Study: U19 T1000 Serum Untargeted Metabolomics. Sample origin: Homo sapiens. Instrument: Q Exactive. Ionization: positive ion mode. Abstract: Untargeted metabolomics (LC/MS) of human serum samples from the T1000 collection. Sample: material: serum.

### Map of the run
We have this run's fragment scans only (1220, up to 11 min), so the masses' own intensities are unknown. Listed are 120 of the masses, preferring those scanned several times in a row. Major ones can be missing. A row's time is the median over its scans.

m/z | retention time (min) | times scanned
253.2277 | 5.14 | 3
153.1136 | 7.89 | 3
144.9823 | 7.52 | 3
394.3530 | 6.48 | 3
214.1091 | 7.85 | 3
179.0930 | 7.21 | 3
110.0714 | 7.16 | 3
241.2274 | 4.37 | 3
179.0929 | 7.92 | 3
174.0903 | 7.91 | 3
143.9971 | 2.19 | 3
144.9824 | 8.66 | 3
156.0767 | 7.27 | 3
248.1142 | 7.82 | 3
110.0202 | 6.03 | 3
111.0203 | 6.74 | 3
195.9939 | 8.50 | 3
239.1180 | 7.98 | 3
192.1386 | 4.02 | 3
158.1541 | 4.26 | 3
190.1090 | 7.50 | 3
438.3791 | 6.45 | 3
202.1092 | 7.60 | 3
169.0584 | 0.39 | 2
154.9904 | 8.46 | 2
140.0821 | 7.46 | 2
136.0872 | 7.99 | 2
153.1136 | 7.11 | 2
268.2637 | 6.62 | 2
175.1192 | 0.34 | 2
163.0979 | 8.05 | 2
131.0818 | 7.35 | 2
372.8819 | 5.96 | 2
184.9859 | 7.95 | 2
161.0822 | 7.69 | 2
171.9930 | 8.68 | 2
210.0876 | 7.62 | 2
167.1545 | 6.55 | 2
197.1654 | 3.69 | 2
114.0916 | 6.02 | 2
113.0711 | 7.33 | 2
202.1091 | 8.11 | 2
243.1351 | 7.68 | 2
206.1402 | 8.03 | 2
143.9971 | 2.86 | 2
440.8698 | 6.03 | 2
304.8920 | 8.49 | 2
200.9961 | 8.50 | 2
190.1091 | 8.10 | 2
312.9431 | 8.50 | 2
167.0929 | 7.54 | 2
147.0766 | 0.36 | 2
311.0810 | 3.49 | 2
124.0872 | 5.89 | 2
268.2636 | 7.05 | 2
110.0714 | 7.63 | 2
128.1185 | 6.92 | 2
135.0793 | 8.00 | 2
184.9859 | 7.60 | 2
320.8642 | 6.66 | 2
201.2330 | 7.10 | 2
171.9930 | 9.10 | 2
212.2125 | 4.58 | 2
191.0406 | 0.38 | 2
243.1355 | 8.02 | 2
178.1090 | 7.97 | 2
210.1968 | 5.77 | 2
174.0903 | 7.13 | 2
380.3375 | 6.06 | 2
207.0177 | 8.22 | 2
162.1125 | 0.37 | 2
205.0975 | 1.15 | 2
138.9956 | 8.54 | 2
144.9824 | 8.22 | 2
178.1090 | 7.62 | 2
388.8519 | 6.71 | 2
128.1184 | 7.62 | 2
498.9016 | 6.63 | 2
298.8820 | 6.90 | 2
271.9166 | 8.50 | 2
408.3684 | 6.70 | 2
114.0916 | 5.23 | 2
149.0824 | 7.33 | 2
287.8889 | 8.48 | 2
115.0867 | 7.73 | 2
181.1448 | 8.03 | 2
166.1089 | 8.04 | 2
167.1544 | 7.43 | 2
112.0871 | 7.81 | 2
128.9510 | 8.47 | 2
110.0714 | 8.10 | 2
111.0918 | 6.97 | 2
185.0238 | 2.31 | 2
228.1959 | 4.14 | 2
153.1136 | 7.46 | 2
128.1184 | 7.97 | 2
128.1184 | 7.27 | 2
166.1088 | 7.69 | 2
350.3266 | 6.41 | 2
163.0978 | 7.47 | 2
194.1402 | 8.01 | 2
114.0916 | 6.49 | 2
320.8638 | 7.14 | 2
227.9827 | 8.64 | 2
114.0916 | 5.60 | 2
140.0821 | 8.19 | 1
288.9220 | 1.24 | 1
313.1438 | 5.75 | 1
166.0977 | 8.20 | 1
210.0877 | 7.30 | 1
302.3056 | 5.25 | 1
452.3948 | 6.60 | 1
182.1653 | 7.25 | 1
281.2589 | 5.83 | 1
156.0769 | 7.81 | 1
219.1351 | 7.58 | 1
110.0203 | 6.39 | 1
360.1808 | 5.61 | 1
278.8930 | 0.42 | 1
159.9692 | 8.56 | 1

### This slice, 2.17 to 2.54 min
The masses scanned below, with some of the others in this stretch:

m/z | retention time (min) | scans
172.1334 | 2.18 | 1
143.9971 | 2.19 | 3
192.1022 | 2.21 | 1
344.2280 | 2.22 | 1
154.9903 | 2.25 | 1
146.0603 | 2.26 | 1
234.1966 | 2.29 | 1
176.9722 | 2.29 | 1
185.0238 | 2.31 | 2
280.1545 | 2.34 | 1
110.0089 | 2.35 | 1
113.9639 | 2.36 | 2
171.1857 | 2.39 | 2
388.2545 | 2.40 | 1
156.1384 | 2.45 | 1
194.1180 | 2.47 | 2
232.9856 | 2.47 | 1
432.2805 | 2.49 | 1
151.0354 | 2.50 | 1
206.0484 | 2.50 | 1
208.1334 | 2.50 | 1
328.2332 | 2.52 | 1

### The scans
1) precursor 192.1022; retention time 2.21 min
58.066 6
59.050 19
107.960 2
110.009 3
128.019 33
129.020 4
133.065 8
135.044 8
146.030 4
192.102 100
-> Composition C11H14NO2+; not identified further. Another ion of the same compound would help confirm this. Estimated probability 0.96.
Peaks:
m/z 192.102 C11H14NO2+ precursor
m/z 135.044 C8H7O2+ loss of C3H7N
m/z 133.065 C9H9O+ loss of C2H5NO
m/z 59.050 C3H7O+
m/z 58.066 C3H8N+

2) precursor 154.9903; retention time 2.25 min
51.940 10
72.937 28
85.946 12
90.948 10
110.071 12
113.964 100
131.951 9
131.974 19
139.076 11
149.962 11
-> Reads as inorganic or metal-containing ion. Estimated probability 0.80.

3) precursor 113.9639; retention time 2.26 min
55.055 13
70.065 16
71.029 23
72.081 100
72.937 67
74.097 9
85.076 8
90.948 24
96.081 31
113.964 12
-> Probably not a sample metabolite as such: iron adduct ion, FeC2H4NO+. This scan alone may not settle the call. Estimated probability 0.95.

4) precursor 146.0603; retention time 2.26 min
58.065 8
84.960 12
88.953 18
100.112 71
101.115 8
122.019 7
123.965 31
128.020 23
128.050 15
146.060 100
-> Composition C9H8NO+; not identified further. This scan alone may not settle the call. Much of the strong signal is not assigned to this ion.

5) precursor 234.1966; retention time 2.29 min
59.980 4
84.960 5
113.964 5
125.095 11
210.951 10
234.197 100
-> Tentative composition C14H24N3+. This scan alone may not settle the call.

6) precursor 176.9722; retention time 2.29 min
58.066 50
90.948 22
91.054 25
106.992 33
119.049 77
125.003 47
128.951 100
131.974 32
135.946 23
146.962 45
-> Probably not a sample metabolite as such: iron adduct ion, FeC3H7NO4+. Estimated probability 0.95.

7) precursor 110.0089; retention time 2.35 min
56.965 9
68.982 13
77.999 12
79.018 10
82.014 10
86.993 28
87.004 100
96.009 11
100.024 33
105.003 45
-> Probably not a sample metabolite as such: magnesium adduct ion, MgC3H4NO2+. Estimated probability 0.94.

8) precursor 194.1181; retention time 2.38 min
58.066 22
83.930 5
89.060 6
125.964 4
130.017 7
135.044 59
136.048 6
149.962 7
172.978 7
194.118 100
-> Tentative composition C11H16NO2+. Estimated probability 0.66.
Candidates for C11H16NO2 [M]+, with the chance of each:
(3-carboxyphenyl)methyl-trimethylazanium, C[N+](C)(C)Cc1cccc(C(=O)O)c1 (0.40)
(4-carboxyphenyl)methyl-trimethylazanium, C[N+](C)(C)Cc1ccc(C(=O)O)cc1 (0.05)
none of these (0.55)
Peaks:
m/z 194.118 C11H16NO2+ precursor
m/z 135.044 C8H7O2+ loss of C3H9N
m/z 58.066 C3H8N+

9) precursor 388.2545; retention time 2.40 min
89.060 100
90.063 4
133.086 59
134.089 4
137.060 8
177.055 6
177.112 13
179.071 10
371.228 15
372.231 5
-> Likely Octaethylene glycol, OCCOCCOCCOCCOCCOCCOCCOCCO (C16H34O9, [M+NH4]+). Estimated probability 0.88.
Candidates for C16H34O9 [M+NH4]+, with the chance of each:
Octaethylene glycol, OCCOCCOCCOCCOCCOCCOCCOCCO (0.88)
none of these (0.12)
Peaks:
m/z 371.228 C16H35O9+ loss of NH3
m/z 179.071 C10H11O3+
m/z 177.112 C8H17O4+ from *CCOCCOCCOCCO
m/z 177.055 C10H9O3+
m/z 137.060 C8H9O2+
m/z 133.086 C6H13O3+ from *CCOCCOCCO
m/z 89.060 C4H9O2+ from *CCOCCO

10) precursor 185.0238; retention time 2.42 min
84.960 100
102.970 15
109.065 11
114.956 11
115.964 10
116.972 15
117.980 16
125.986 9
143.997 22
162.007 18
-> Reads as inorganic or metal-containing ion. Estimated probability 0.80.

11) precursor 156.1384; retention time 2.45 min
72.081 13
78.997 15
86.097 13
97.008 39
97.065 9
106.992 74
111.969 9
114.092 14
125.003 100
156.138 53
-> Tentative composition C9H18NO+. Much of the strong signal is not assigned to this ion.

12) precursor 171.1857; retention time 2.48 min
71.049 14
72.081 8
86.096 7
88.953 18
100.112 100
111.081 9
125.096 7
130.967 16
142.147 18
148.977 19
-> Ion C10H23N2+, likely [M+H]+ of C10H22N2; structure open. Estimated probability 0.86.
Peaks:
m/z 100.112 C6H14N+ loss of C4H9N
m/z 86.096 C5H12N+ loss of C5H11N
m/z 72.081 C4H10N+ loss of C6H13N

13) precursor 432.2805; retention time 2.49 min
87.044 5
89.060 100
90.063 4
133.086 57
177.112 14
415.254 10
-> Likely Nonaethylene glycol, OCCOCCOCCOCCOCCOCCOCCOCCOCCO (C18H38O10, [M+NH4]+). Estimated probability 0.88.
Candidates for C18H38O10 [M+NH4]+, with the chance of each:
Nonaethylene glycol, OCCOCCOCCOCCOCCOCCOCCOCCOCCO (0.88)
none of these (0.12)
Peaks:
m/z 415.254 C18H39O10+ loss of NH3
m/z 177.112 C8H17O4+ from *CCOCCOCCOCCO
m/z 133.086 C6H13O3+ from *CCOCCOCCO
m/z 89.060 C4H9O2+ from *CCOCCO
m/z 87.044 C4H7O2+

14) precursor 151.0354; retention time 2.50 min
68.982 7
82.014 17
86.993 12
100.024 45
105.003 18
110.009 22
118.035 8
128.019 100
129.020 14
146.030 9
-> Probably not a sample metabolite as such: magnesium adduct ion, MgC5H7N2O2+. Estimated probability 0.79.

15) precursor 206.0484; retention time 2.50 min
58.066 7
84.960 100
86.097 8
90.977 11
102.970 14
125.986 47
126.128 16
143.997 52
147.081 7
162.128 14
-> By mass alone: 86.097 C5H12N+, 58.066 C3H8N+.

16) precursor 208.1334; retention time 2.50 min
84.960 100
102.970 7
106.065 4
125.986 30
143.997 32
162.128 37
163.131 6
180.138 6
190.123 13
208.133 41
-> Tentative composition C12H18NO2+. This spectrum alone may not be enough to confirm it. Much of the strong signal is not assigned to this ion.

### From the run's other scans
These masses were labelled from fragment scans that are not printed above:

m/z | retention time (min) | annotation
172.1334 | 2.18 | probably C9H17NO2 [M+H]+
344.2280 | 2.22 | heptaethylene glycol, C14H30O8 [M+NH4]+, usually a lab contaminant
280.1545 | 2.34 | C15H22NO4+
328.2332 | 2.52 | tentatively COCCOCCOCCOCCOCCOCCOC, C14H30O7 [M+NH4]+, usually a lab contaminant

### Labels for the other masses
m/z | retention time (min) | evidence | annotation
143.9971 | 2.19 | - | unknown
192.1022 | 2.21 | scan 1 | probably C11H14NO2+
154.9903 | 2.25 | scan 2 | probably an inorganic or metal-containing ion
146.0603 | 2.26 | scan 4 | probably C9H8NO+ (the spectrum may be mixed)
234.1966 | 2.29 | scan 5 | tentatively C14H24N3+
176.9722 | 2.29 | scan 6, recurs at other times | probably an iron adduct ion (perhaps background, or a peak's tail)
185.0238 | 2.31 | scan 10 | probably an inorganic or metal-containing ion
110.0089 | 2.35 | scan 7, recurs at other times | probably a magnesium adduct ion (perhaps background, or a peak's tail)
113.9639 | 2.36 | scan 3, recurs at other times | probably an iron adduct ion (perhaps background, or a peak's tail)
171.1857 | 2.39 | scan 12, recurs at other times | probably C10H22N2 [M+H]+ (perhaps background, or a peak's tail)
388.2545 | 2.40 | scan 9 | likely Octaethylene glycol, C16H34O9 [M+NH4]+, usually a lab contaminant
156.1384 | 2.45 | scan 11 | tentatively C9H18NO+ (the spectrum may be mixed)
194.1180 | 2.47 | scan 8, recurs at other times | tentatively C11H16NO2+ (perhaps background, or a peak's tail)
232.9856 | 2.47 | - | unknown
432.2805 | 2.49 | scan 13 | likely Nonaethylene glycol, C18H38O10 [M+NH4]+, usually a lab contaminant
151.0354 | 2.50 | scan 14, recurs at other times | probably a magnesium adduct ion (perhaps background, or a peak's tail)
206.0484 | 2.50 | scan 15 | unknown
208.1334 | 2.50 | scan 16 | tentatively C12H18NO2+ (the spectrum may be mixed)